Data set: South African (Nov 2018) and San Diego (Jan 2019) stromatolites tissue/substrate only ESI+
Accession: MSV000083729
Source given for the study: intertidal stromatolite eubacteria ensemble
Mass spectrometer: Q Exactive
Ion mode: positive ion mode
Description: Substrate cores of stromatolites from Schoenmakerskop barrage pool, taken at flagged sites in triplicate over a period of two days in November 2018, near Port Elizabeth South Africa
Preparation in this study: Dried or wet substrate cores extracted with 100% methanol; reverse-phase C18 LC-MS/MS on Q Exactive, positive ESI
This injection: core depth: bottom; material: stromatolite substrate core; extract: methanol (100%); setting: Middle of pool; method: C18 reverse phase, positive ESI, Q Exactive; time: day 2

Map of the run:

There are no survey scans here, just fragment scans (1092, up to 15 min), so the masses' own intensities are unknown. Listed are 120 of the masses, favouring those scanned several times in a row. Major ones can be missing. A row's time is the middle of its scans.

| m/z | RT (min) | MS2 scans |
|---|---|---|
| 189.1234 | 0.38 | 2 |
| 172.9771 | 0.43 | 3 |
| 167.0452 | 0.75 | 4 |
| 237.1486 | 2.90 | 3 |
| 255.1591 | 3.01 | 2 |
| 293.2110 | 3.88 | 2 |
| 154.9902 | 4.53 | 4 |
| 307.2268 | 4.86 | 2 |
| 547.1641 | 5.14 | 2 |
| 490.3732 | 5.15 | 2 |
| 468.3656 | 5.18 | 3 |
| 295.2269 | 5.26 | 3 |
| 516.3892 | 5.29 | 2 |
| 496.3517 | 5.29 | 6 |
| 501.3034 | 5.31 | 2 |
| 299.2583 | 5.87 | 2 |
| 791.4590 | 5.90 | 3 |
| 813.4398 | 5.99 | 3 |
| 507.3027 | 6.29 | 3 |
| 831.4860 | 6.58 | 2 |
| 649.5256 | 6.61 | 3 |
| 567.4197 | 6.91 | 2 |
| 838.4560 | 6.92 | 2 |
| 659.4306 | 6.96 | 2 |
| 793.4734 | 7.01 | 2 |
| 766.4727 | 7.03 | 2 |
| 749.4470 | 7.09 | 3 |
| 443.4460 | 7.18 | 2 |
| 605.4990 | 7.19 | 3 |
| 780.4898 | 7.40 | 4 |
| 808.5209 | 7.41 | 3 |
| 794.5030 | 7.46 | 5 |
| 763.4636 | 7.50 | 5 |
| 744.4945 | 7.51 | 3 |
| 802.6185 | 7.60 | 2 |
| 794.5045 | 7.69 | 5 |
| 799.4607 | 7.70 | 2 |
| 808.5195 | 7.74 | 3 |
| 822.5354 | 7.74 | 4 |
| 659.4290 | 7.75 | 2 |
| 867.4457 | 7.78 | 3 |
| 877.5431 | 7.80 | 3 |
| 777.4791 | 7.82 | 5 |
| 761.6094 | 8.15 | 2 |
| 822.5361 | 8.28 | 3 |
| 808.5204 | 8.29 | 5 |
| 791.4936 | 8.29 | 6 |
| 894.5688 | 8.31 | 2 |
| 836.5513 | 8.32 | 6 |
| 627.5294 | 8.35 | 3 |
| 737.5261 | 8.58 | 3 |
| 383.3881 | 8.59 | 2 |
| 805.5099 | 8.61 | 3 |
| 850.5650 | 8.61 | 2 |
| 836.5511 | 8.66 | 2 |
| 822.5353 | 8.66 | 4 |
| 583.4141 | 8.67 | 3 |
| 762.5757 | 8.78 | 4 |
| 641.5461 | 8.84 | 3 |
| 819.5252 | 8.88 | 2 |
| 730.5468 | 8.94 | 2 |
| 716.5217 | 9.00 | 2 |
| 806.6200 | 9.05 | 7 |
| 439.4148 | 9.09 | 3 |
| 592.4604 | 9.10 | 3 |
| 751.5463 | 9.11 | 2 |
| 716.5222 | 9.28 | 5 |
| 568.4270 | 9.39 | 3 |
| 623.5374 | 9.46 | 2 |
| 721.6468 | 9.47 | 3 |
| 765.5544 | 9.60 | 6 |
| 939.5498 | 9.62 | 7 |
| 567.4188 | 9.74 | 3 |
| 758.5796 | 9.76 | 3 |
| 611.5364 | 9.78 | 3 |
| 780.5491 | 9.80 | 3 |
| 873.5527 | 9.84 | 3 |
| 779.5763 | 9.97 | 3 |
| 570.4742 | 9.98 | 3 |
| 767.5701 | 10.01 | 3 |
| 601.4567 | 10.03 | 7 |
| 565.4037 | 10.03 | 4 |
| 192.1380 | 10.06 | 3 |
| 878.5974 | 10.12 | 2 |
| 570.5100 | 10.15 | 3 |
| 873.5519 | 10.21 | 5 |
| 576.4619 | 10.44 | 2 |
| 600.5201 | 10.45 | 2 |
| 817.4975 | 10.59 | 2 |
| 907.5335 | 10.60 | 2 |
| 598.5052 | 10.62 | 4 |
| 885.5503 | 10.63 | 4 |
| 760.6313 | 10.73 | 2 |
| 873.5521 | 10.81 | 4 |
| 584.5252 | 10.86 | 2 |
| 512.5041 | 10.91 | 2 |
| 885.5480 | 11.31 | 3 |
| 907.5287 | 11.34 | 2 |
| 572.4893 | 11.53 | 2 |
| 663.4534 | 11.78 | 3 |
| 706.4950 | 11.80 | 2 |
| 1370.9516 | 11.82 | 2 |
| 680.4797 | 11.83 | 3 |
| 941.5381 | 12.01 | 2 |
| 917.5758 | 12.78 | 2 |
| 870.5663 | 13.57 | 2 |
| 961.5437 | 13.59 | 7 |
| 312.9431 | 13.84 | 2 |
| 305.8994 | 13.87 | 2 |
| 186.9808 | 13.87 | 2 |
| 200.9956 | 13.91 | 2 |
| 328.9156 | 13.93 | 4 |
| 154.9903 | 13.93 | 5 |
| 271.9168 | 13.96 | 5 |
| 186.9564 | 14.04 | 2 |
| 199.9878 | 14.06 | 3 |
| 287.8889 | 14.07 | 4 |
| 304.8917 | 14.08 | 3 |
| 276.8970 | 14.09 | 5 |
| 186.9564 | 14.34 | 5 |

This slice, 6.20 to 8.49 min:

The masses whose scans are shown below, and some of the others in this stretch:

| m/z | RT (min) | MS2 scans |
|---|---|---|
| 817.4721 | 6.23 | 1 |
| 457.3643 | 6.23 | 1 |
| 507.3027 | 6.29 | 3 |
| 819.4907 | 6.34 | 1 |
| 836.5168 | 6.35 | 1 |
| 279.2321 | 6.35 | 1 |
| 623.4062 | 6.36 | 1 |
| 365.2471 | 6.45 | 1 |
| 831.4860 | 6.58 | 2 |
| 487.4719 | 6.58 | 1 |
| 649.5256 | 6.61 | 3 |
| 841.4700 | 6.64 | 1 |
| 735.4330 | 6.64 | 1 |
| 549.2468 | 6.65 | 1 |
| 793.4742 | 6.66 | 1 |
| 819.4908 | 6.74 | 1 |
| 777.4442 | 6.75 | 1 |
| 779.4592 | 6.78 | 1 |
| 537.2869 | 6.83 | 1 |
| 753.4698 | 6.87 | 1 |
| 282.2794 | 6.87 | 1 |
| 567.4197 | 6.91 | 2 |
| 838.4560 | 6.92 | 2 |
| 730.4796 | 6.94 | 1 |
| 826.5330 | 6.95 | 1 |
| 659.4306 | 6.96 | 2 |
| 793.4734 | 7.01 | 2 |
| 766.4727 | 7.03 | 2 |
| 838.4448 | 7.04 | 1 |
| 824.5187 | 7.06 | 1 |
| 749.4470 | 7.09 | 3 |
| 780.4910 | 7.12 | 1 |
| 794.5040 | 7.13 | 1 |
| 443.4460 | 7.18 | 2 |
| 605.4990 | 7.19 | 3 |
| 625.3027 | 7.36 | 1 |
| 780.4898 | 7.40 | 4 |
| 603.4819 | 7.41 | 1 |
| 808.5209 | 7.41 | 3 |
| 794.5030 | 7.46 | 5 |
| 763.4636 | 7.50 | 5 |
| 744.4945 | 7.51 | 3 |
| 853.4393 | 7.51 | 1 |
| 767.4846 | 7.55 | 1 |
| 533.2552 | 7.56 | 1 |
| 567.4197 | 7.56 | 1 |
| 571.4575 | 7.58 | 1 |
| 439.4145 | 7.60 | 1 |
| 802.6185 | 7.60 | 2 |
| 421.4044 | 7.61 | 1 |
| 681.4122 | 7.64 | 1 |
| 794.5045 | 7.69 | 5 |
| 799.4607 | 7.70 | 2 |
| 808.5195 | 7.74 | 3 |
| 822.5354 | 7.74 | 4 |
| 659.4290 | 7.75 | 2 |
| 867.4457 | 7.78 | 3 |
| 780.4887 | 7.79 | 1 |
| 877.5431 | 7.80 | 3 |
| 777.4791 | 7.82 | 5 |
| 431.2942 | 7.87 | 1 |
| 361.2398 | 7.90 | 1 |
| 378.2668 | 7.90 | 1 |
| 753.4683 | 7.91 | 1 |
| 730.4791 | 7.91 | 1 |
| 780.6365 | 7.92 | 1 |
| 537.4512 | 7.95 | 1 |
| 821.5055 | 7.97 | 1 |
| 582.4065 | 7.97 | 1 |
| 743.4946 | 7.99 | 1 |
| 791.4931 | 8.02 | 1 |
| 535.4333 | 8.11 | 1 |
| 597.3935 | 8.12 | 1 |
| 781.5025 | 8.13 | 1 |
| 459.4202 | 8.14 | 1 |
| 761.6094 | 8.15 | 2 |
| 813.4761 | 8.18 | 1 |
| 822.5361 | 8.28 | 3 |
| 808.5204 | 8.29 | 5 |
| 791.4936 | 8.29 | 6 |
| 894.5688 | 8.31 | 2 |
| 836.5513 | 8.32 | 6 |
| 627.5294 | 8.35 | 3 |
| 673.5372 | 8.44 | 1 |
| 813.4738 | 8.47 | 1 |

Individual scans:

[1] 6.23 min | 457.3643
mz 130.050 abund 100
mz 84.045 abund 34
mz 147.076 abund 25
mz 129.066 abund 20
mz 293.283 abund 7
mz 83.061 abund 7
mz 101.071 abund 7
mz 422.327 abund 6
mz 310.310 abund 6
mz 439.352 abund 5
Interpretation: Likely formula C25H48N2O5 ([M+H]+, ion C25H49N2O5+). (p = 1.00).
Annotated peaks:
83.061 C4H7N2+
84.045 C4H6NO+
101.071 C4H9N2O+
129.066 C5H9N2O2+
130.050 C5H8NO3+
147.076 C5H11N2O3+
293.283 C20H37O+
310.310 C20H40NO+
422.327 C25H44NO4+
439.352 C25H47N2O4+
Candidates for C25H48N2O5 [M+H]+, with the chance of each:
CCCCCCCCCCCCCCCCCC(O)CC(=O)NC(CCC(N)=O)C(=O)O (in silico) 0.20
not listed 0.80

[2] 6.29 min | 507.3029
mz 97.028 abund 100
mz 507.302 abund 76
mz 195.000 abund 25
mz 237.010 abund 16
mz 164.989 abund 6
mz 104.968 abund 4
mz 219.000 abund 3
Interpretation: Fragments with one fitting formula: 97.028 C5H5O2+. Candidate ion formulas, none certain: C22H43N4O9+, score 0.21. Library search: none.

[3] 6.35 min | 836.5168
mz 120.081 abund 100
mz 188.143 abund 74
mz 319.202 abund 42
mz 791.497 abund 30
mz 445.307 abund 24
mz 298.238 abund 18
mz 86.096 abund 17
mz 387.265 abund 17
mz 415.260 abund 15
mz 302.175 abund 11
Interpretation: Neutral losses: CH3NO to 791.497. Fragments with one fitting formula: 120.081 C8H10N+, 86.096 C5H12N+. No formula scored well. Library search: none.

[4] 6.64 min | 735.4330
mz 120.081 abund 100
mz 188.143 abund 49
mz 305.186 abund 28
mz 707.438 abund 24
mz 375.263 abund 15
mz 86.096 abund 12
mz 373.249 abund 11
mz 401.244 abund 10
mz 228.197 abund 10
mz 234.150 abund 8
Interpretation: Likely formula C41H58N4O8 ([M+H]+, ion C41H59N4O8+). (p = 0.96).
Annotated peaks:
86.096 C5H12N+
120.081 C8H10N+
188.143 C13H18N+
228.197 C13H26NO2+
234.150 C14H20NO2+
305.186 C17H25N2O3+
373.249 C22H33N2O3+
375.263 C22H35N2O3+
401.244 C23H33N2O4+
707.438 C40H59N4O7+

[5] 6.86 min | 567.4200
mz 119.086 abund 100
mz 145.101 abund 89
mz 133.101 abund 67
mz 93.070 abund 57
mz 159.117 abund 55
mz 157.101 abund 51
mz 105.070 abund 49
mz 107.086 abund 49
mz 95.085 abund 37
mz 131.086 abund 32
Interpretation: Ion formula C40H55O2+; adduct and structure open. (p = 1.00).
Annotated peaks:
93.070 C7H9+
95.085 C7H11+
105.070 C8H9+
107.086 C8H11+
119.086 C9H11+
131.086 C10H11+
133.101 C10H13+
145.101 C11H13+
157.101 C12H13+
159.117 C12H15+

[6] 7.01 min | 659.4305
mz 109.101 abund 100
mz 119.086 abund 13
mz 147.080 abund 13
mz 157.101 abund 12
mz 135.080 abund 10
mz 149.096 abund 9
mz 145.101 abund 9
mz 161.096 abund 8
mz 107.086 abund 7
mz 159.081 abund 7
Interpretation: Level 2: Fucoxanthin | C42H58O6 | [M+H]+ | CC(=O)OC1CC(C)(C)C(=C=CC(C)=CC=CC(C)=CC=CC=C(C)C=CC=C(C)C(=O)CC23OC2(C)CC(O)CC3(C)C)C(C)(O)C1.
Annotated peaks:
107.086 C8H11+
109.101 C8H13+
119.086 C9H11+
135.080 C9H11O+
145.101 C11H13+
147.080 C10H11O+
149.096 C10H13O+
157.101 C12H13+
159.081 C11H11O+
161.096 C11H13O+

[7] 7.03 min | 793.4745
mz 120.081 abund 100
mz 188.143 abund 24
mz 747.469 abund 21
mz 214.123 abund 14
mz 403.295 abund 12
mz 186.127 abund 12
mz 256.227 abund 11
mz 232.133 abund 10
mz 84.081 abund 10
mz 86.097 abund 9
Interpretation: Likely formula C44H64N4O9 ([M+H]+, ion C44H65N4O9+). (p = 0.97).
Annotated peaks:
84.081 C5H10N+
86.097 C5H12N+
120.081 C8H10N+
186.127 C13H16N+
188.143 C13H18N+
214.123 C14H16NO+
232.133 C14H18NO2+
256.227 C15H30NO2+
403.295 C24H39N2O3+
747.469 C43H63N4O7+

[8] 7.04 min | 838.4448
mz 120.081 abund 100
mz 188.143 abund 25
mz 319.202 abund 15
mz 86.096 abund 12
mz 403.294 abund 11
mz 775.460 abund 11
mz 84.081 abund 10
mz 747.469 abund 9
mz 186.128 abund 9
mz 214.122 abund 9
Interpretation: Fragments with one fitting formula: 120.081 C8H10N+, 86.096 C5H12N+, 84.081 C5H10N+. No formula scored well. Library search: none.

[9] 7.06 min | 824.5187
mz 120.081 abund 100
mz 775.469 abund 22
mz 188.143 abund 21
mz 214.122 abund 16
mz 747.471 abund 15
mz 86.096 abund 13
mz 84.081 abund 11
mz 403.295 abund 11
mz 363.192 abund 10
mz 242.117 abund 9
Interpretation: Fragments with one fitting formula: 120.081 C8H10N+, 86.096 C5H12N+, 84.081 C5H10N+. No formula scored well. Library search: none.

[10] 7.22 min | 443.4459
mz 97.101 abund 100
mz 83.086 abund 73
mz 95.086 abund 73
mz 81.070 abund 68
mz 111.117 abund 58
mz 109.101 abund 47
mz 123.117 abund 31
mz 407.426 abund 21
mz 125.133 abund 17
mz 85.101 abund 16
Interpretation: Likely formula C28H58O3 ([M+H]+, ion C28H59O3+). (p = 0.99).
Annotated peaks:
81.070 C6H9+
83.086 C6H11+
85.101 C6H13+
95.086 C7H11+
97.101 C7H13+
109.101 C8H13+
111.117 C8H15+
123.117 C9H15+
125.133 C9H17+
407.426 C28H55O+
Candidates for C28H58O3 [M+H]+, with the chance of each:
octacosane-1,10,28-triol, OCCCCCCCCCCCCCCCCCCC(O)CCCCCCCCCO 0.17
octacosane-1,3,27-triol, CC(O)CCCCCCCCCCCCCCCCCCCCCCCC(O)CCO 0.06
not listed 0.77

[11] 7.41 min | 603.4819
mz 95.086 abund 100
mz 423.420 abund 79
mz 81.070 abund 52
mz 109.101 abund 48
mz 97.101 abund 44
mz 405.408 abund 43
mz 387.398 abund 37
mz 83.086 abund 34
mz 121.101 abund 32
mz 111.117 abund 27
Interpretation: Likely formula C34H66O8 ([M+H]+, ion C34H67O8+). (p = 0.90).
Annotated peaks:
81.070 C6H9+
83.086 C6H11+
95.086 C7H11+
97.101 C7H13+
109.101 C8H13+
111.117 C8H15+
121.101 C9H13+
405.408 C28H53O+
423.420 C28H55O2+

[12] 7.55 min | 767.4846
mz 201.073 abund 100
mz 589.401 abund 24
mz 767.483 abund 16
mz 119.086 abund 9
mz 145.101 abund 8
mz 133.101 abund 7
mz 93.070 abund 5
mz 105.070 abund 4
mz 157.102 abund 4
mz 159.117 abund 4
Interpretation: Likely formula C47H68O7 ([M+Na]+, ion C47H68NaO7+). (p = 0.93).
Annotated peaks:
93.070 C7H9+
105.070 C8H9+
119.086 C9H11+
133.101 C10H13+
145.101 C11H13+
157.102 C12H13+
159.117 C12H15+
201.073 C7H14NaO5+
589.401 C40H54NaO2+
767.483 C47H68NaO7+ precursor

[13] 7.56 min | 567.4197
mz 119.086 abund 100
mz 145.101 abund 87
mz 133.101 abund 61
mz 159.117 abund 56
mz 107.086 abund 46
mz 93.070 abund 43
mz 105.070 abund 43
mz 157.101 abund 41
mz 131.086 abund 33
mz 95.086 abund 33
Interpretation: Ion formula C40H55O2+; adduct and structure open. (p = 1.00).
Annotated peaks:
93.070 C7H9+
95.086 C7H11+
105.070 C8H9+
107.086 C8H11+
119.086 C9H11+
131.086 C10H11+
133.101 C10H13+
145.101 C11H13+
157.101 C12H13+
159.117 C12H15+

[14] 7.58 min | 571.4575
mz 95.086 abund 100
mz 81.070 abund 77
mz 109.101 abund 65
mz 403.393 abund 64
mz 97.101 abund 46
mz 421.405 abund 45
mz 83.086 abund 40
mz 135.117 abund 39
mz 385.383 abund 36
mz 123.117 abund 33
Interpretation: Best ion formula, uncertain: C33H63O7+. (p = 0.76).
Annotated peaks:
81.070 C6H9+
83.086 C6H11+
95.086 C7H11+
97.101 C7H13+
109.101 C8H13+
123.117 C9H15+
135.117 C10H15+
403.393 C28H51O+
421.405 C28H53O2+

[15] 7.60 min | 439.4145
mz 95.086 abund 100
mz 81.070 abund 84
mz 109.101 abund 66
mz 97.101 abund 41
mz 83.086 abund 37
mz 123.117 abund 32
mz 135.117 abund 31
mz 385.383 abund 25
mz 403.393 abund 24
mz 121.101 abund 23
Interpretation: Ion formula C28H55O3+; adduct and structure open. (p = 1.00).
Annotated peaks:
81.070 C6H9+
83.086 C6H11+
95.086 C7H11+
97.101 C7H13+
109.101 C8H13+
121.101 C9H13+
123.117 C9H15+
135.117 C10H15+
385.383 C28H49+
403.393 C28H51O+

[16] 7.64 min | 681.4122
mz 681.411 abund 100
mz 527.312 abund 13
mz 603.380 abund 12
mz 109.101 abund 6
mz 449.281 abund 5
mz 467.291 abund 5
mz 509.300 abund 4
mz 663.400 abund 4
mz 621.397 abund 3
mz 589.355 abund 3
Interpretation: Likely formula C42H58O6 ([M+Na]+, ion C42H58NaO6+). (p = 0.98). Class: Prenol lipids.
Annotated peaks:
109.101 C8H13+
449.281 C31H38NaO+
467.291 C31H40NaO2+
509.300 C33H42NaO3+
589.355 C37H49O6+
621.397 C42H53O4+
663.400 C42H56NaO5+
681.411 C42H58NaO6+ precursor

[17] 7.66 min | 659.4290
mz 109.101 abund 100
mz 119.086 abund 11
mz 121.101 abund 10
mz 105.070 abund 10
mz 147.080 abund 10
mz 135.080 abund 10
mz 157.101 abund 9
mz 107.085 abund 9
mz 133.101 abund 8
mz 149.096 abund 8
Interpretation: [M+H]+ of Fucoxanthin (C42H58O6); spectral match. CC(=O)OC1CC(C)(C)C(=C=CC(C)=CC=CC(C)=CC=CC=C(C)C=CC=C(C)C(=O)CC23OC2(C)CC(O)CC3(C)C)C(C)(O)C1.
Annotated peaks:
105.070 C8H9+
107.085 C8H11+
109.101 C8H13+
119.086 C9H11+
121.101 C9H13+
133.101 C10H13+
135.080 C9H11O+
147.080 C10H11O+
149.096 C10H13O+
157.101 C12H13+

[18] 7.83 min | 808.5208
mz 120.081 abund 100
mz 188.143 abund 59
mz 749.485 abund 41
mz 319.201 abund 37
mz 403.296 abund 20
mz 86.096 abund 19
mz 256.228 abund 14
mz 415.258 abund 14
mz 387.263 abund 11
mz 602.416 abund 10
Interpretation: Fragments with one fitting formula: 120.081 C8H10N+, 86.096 C5H12N+. No formula scored well. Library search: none.

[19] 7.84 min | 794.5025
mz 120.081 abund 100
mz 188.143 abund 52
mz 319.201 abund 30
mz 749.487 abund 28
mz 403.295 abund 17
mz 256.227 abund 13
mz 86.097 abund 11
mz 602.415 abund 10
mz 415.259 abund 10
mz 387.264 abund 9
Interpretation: Likely formula C44H64N4O8 ([M+NH4]+, ion C44H68N5O8+). (p = 0.76).
Annotated peaks:
86.097 C5H12N+
120.081 C8H10N+
188.143 C13H18N+
256.227 C15H30NO2+
319.201 C18H27N2O3+
387.264 C23H35N2O3+
403.295 C24H39N2O3+
415.259 C24H35N2O4+
749.487 C43H65N4O7+

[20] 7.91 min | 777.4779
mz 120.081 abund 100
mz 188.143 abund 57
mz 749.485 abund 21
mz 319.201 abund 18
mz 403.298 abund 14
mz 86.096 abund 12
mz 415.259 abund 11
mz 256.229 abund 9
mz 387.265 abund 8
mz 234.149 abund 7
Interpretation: Likely formula C44H64N4O8 ([M+H]+, ion C44H65N4O8+). (p = 0.81).
Annotated peaks:
86.096 C5H12N+
120.081 C8H10N+
188.143 C13H18N+
234.149 C14H20NO2+
319.201 C18H27N2O3+
387.265 C23H35N2O3+
415.259 C24H35N2O4+
749.485 C43H65N4O7+

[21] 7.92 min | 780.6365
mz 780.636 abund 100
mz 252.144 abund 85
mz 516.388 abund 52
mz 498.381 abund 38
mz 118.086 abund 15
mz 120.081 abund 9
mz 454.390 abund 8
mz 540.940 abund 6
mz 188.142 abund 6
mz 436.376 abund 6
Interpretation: Best ion formula, uncertain: C46H86NO8+. (p = 0.62).
Annotated peaks:
118.086 C5H12NO2+
120.081 C8H10N+
252.144 C10H22NO6+
436.376 C27H50NO3+
454.390 C27H52NO4+
498.381 C28H52NO6+
516.388 C28H54NO7+
780.636 C46H86NO8+ precursor

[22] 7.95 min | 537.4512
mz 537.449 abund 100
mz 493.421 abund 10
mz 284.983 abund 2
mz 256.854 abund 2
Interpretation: Likely formula C31H62O5 ([M+Na]+, ion C31H62NaO5+). Another ion of the same compound would help confirm this. (p = 0.77).
Annotated peaks:
493.421 C29H58NaO4+
537.449 C31H62NaO5+ precursor

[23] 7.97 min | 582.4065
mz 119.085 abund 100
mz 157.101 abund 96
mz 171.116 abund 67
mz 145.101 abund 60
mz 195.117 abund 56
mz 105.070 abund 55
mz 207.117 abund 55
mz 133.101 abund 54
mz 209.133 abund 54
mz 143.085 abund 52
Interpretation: Fragments with one fitting formula: 171.116 C13H15+, 157.101 C12H13+, 145.101 C11H13+, 143.085 C11H11+, 133.101 C10H13+, 119.085 C9H11+, 105.070 C8H9+. No formula scored well. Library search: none.

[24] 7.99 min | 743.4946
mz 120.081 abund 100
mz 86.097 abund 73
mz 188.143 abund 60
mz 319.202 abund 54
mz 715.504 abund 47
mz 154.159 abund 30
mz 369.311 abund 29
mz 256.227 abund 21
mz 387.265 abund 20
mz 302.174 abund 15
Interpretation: Likely formula C41H66N4O8 ([M+H]+, ion C41H67N4O8+). (p = 0.93). Class: Peptidomimetics.
Annotated peaks:
86.097 C5H12N+
120.081 C8H10N+
154.159 C10H20N+
188.143 C13H18N+
256.227 C15H30NO2+
319.202 C18H27N2O3+
369.311 C21H41N2O3+
387.265 C23H35N2O3+

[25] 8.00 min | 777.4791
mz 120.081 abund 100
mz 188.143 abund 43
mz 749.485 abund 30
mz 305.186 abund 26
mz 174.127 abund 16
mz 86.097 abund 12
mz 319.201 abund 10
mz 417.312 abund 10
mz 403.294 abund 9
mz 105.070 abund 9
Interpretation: Best ion formula, uncertain: C44H65N4O8+. (p = 0.60).
Annotated peaks:
86.097 C5H12N+
105.070 C8H9+
120.081 C8H10N+
174.127 C12H16N+
188.143 C13H18N+
305.186 C17H25N2O3+
319.201 C18H27N2O3+
403.294 C24H39N2O3+
417.312 C25H41N2O3+
749.485 C43H65N4O7+

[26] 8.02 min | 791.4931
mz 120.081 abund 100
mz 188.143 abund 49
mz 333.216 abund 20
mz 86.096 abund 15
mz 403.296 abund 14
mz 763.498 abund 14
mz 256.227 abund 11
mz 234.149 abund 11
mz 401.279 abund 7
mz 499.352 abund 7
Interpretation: Likely formula C45H66N4O8 ([M+H]+, ion C45H67N4O8+). (p = 0.70).
Annotated peaks:
86.096 C5H12N+
120.081 C8H10N+
188.143 C13H18N+
234.149 C14H20NO2+
256.227 C15H30NO2+
333.216 C19H29N2O3+
401.279 C24H37N2O3+
403.296 C24H39N2O3+
499.352 C30H47N2O4+
763.498 C44H67N4O7+

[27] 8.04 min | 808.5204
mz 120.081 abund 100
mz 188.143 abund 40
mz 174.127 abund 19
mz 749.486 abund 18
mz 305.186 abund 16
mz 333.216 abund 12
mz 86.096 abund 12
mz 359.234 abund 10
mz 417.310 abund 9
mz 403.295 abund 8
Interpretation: Best ion formula, uncertain: C45H70N5O8+. Another ion of the same compound would help confirm this. (p = 0.63).
Annotated peaks:
86.096 C5H12N+
120.081 C8H10N+
174.127 C12H16N+
188.143 C13H18N+
305.186 C17H25N2O3+
359.234 C21H31N2O3+
403.295 C24H39N2O3+
417.310 C25H41N2O3+
749.486 C43H65N4O7+

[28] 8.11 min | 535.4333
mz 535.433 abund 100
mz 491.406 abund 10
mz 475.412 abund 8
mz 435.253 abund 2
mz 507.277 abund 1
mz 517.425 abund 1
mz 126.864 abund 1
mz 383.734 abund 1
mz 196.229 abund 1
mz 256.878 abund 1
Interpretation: Best ion formula, uncertain: C31H60NaO5+. (p = 0.88).
Annotated peaks:
475.412 C29H56NaO3+
491.406 C29H56NaO4+
517.425 C31H58NaO4+
535.433 C31H60NaO5+ precursor

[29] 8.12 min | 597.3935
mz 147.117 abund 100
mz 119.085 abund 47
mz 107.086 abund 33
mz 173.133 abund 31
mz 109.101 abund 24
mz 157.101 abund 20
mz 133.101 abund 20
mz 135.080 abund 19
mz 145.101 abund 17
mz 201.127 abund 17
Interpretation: Ion formula C40H53O4+; adduct and structure open. (p = 1.00).
Annotated peaks:
107.086 C8H11+
109.101 C8H13+
119.085 C9H11+
133.101 C10H13+
135.080 C9H11O+
145.101 C11H13+
147.117 C11H15+
157.101 C12H13+
173.133 C13H17+
201.127 C14H17O+

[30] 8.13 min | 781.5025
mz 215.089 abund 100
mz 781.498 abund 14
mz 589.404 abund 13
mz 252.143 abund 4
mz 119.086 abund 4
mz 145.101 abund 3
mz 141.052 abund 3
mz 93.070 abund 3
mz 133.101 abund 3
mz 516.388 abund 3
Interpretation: Likely formula C48H70O7 ([M+Na]+, ion C48H70NaO7+). (p = 0.97). Class: Prenol lipids.
Annotated peaks:
215.089 C8H16NaO5+
589.404 C40H54NaO2+
781.498 C48H70NaO7+ precursor
Candidates for C48H70O7 [M+Na]+, with the chance of each:
Myxol 2'-(2,4-di-O-methyl-fucoside), COC1C(C)OC(OC(C=CC(C)=CC=CC(C)=CC=CC(C)=CC=CC=C(C)C=CC=C(C)C=CC2=C(C)CC(O)CC2(C)C)C(C)(C)O)C(OC)C1O 0.43
not listed 0.57

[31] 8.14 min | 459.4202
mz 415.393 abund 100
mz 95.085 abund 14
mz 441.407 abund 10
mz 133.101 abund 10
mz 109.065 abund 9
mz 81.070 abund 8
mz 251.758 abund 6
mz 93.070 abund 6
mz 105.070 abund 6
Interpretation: Best ion formula, uncertain: C31H55O2+. (p = 0.84).
Annotated peaks:
81.070 C6H9+
93.070 C7H9+
95.085 C7H11+
105.070 C8H9+
109.065 C7H9O+
133.101 C10H13+
415.393 C29H51O+
441.407 C31H53O+

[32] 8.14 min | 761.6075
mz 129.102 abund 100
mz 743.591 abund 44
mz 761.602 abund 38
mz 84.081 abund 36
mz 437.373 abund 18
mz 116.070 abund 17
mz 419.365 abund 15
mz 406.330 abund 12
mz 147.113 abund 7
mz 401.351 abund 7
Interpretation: Fragments with one fitting formula: 116.070 C5H10NO2+, 84.081 C5H10N+. No formula scored well. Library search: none.

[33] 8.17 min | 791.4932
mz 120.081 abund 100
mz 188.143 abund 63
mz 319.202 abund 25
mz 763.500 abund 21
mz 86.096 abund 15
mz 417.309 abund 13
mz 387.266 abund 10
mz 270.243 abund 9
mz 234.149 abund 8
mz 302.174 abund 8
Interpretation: Best ion formula, uncertain: C45H67N4O8+. (p = 0.61).
Annotated peaks:
86.096 C5H12N+
120.081 C8H10N+
188.143 C13H18N+
234.149 C14H20NO2+
270.243 C16H32NO2+
302.174 C18H24NO3+
319.202 C18H27N2O3+
387.266 C23H35N2O3+
417.309 C25H41N2O3+
763.500 C44H67N4O7+

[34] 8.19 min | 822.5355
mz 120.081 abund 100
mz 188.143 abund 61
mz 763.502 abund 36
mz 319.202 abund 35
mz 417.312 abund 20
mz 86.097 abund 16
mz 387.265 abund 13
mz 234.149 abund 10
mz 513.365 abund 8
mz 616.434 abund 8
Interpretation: Fragments with one fitting formula: 120.081 C8H10N+, 86.097 C5H12N+. No formula scored well. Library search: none.

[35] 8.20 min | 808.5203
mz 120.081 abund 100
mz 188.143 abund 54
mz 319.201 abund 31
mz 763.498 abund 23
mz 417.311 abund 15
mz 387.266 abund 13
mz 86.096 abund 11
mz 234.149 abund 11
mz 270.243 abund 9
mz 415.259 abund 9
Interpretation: Best ion formula, uncertain: C45H70N5O8+. This scan alone may not settle the call. (p = 0.69).
Annotated peaks:
86.096 C5H12N+
120.081 C8H10N+
188.143 C13H18N+
234.149 C14H20NO2+
270.243 C16H32NO2+
319.201 C18H27N2O3+
415.259 C24H35N2O4+
417.311 C25H41N2O3+
763.498 C44H67N4O7+

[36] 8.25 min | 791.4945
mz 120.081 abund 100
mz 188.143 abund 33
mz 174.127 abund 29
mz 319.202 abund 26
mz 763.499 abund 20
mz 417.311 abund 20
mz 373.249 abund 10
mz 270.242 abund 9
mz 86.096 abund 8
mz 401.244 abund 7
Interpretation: Best ion formula, uncertain: C45H67N4O8+. (p = 0.61).
Annotated peaks:
86.096 C5H12N+
120.081 C8H10N+
174.127 C12H16N+
188.143 C13H18N+
270.242 C16H32NO2+
319.202 C18H27N2O3+
373.249 C22H33N2O3+
401.244 C23H33N2O4+
417.311 C25H41N2O3+
763.499 C44H67N4O7+

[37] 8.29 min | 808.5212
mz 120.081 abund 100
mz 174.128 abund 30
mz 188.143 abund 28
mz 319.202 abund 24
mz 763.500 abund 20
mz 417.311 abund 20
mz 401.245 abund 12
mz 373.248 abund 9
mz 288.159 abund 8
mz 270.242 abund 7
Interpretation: Best ion formula, uncertain: C45H70N5O8+. This scan alone may not settle the call. (p = 0.68).
Annotated peaks:
120.081 C8H10N+
174.128 C12H16N+
188.143 C13H18N+
270.242 C16H32NO2+
288.159 C17H22NO3+
319.202 C18H27N2O3+
373.248 C22H33N2O3+
401.245 C23H33N2O4+
417.311 C25H41N2O3+
763.500 C44H67N4O7+

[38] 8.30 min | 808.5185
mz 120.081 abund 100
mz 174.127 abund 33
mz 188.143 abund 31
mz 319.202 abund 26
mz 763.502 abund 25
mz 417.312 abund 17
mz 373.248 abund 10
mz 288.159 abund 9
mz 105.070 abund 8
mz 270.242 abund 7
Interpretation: Best ion formula, uncertain: C45H70N5O8+. This scan alone may not settle the call. (p = 0.67).
Annotated peaks:
105.070 C8H9+
120.081 C8H10N+
174.127 C12H16N+
188.143 C13H18N+
270.242 C16H32NO2+
288.159 C17H22NO3+
319.202 C18H27N2O3+
373.248 C22H33N2O3+
417.312 C25H41N2O3+
763.502 C44H67N4O7+

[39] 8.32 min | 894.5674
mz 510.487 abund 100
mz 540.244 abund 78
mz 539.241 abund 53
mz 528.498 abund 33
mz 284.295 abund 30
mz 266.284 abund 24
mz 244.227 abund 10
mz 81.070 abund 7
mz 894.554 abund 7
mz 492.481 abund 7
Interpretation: Fragments with one fitting formula: 81.070 C6H9+. No formula scored well. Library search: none.

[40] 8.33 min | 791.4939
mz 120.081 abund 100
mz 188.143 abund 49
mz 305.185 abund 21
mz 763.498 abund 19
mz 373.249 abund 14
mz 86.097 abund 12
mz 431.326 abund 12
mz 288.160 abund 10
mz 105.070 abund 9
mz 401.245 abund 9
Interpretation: Best ion formula, uncertain: C45H67N4O8+. (p = 0.58).
Annotated peaks:
86.097 C5H12N+
105.070 C8H9+
120.081 C8H10N+
188.143 C13H18N+
288.160 C17H22NO3+
305.185 C17H25N2O3+
373.249 C22H33N2O3+
401.245 C23H33N2O4+
431.326 C26H43N2O3+
763.498 C44H67N4O7+

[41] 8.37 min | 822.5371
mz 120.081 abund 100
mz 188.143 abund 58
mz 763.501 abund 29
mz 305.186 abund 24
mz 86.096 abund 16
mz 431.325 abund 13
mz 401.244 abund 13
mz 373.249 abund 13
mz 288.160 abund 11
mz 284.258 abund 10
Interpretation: Fragments with one fitting formula: 120.081 C8H10N+, 86.096 C5H12N+. No formula scored well. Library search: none.

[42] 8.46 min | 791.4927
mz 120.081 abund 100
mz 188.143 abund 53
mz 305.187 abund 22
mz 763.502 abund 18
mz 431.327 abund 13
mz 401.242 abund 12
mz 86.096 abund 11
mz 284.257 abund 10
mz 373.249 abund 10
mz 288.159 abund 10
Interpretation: Best ion formula, uncertain: C45H67N4O8+. (p = 0.58).
Annotated peaks:
86.096 C5H12N+
120.081 C8H10N+
188.143 C13H18N+
284.257 C17H34NO2+
288.159 C17H22NO3+
305.187 C17H25N2O3+
373.249 C22H33N2O3+
401.242 C23H33N2O4+
431.327 C26H43N2O3+
763.502 C44H67N4O7+

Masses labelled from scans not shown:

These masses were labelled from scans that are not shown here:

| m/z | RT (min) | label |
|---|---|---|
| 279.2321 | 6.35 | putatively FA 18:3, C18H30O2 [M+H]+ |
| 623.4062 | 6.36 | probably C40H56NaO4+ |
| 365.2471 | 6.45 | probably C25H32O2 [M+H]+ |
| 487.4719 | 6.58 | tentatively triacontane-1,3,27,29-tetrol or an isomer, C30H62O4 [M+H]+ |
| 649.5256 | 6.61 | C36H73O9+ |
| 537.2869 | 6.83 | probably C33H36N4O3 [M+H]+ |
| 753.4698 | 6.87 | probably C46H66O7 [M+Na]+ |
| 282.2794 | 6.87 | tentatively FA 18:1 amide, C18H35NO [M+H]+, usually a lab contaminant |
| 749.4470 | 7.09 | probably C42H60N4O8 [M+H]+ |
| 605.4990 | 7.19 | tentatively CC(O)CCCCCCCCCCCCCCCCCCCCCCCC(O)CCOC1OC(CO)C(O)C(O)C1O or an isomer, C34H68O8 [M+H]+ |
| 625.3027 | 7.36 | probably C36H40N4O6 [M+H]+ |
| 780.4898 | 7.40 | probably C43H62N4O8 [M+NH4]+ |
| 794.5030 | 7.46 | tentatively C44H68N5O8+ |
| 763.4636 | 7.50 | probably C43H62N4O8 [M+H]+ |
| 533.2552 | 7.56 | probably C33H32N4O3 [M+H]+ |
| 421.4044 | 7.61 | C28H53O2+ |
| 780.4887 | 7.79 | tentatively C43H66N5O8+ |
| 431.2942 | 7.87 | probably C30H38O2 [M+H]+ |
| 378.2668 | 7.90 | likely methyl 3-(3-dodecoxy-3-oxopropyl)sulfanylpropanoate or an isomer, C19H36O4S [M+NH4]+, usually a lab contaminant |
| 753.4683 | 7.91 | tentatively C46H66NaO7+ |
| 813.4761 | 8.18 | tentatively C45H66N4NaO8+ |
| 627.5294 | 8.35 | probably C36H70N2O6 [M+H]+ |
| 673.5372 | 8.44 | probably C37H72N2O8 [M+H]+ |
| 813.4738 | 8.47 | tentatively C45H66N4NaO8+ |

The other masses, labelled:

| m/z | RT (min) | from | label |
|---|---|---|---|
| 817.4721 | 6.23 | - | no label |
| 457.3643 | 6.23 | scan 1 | probably C25H48N2O5 [M+H]+ |
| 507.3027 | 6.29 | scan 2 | no label |
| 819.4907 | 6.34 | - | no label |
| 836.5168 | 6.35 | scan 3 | no label |
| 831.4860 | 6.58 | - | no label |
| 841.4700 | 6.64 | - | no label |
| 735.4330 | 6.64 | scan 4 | probably C41H58N4O8 [M+H]+ |
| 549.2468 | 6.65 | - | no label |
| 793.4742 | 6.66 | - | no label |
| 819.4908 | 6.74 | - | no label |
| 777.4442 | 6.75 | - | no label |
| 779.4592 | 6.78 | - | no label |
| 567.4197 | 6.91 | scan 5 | C40H55O2+ |
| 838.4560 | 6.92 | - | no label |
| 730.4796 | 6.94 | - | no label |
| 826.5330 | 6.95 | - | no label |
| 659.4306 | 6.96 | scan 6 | putatively Fucoxanthin, C42H58O6 [M+H]+ |
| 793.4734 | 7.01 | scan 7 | probably C44H64N4O9 [M+H]+ |
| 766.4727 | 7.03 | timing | probably [M+NH4]+ of the molecule that gives 749.4470 (C42H60N4O8) |
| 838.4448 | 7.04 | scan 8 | no label |
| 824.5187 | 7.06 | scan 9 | no label |
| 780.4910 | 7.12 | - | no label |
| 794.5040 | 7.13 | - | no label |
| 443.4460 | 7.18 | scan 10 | probably C28H58O3 [M+H]+ |
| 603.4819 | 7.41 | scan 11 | probably C34H66O8 [M+H]+ |
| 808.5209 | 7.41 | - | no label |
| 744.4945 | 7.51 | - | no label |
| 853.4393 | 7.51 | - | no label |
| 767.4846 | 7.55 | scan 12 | probably C47H68O7 [M+Na]+ |
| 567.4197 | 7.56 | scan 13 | C40H55O2+ |
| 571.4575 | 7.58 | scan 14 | tentatively C33H63O7+ |
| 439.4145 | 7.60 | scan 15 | C28H55O3+ |
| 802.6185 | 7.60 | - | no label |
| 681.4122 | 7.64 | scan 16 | probably C42H58O6 [M+Na]+ |
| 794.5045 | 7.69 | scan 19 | probably C44H64N4O8 [M+NH4]+ |
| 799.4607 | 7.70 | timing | probably [M+Na]+ of the molecule that gives 794.5045 (C44H64N4O8) |
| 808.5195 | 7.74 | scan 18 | no label |
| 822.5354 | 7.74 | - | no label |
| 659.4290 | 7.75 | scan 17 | putatively Fucoxanthin, C42H58O6 [M+H]+ |
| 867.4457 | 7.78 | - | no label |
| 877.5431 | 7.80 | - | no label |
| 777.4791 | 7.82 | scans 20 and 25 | probably C44H64N4O8 [M+H]+ |
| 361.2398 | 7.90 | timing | probably [M+H]+ of the molecule that gives 378.2668 (C19H36O4S), usually a lab contaminant |
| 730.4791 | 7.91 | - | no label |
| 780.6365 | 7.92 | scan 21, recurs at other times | tentatively C46H86NO8+ (perhaps background, or a peak's tail) |
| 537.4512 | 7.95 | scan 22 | probably C31H62O5 [M+Na]+ |
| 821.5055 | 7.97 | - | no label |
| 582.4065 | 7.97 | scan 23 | no label |
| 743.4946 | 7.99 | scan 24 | probably C41H66N4O8 [M+H]+ |
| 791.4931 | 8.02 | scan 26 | probably C45H66N4O8 [M+H]+ |
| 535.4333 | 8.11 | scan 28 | tentatively C31H60NaO5+ |
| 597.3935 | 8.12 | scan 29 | C40H53O4+ |
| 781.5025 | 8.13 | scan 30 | probably C48H70O7 [M+Na]+ |
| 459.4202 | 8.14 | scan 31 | tentatively C31H55O2+ |
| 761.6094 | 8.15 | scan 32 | no label |
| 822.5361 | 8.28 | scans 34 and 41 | no label |
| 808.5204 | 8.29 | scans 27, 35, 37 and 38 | tentatively C45H70N5O8+ |
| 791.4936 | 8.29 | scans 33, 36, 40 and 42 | tentatively C45H67N4O8+ |
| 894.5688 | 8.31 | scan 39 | no label |
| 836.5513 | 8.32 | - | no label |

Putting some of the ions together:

- At 7.09 min, 2 masses probably come from one molecule, C42H60N4O8: 749.4470 [M+H]+ and 766.4727 [M+NH4]+.
- At 7.69 min, 2 masses probably come from one molecule, C44H64N4O8: 794.5045 [M+NH4]+ and 799.4607 [M+Na]+.
- At 7.90 min, 2 masses probably come from one molecule, likely methyl 3-(3-dodecoxy-3-oxopropyl)sulfanylpropanoate or an isomer (C19H36O4S), usually a lab contaminant: 378.2668 [M+NH4]+ and 361.2398 [M+H]+.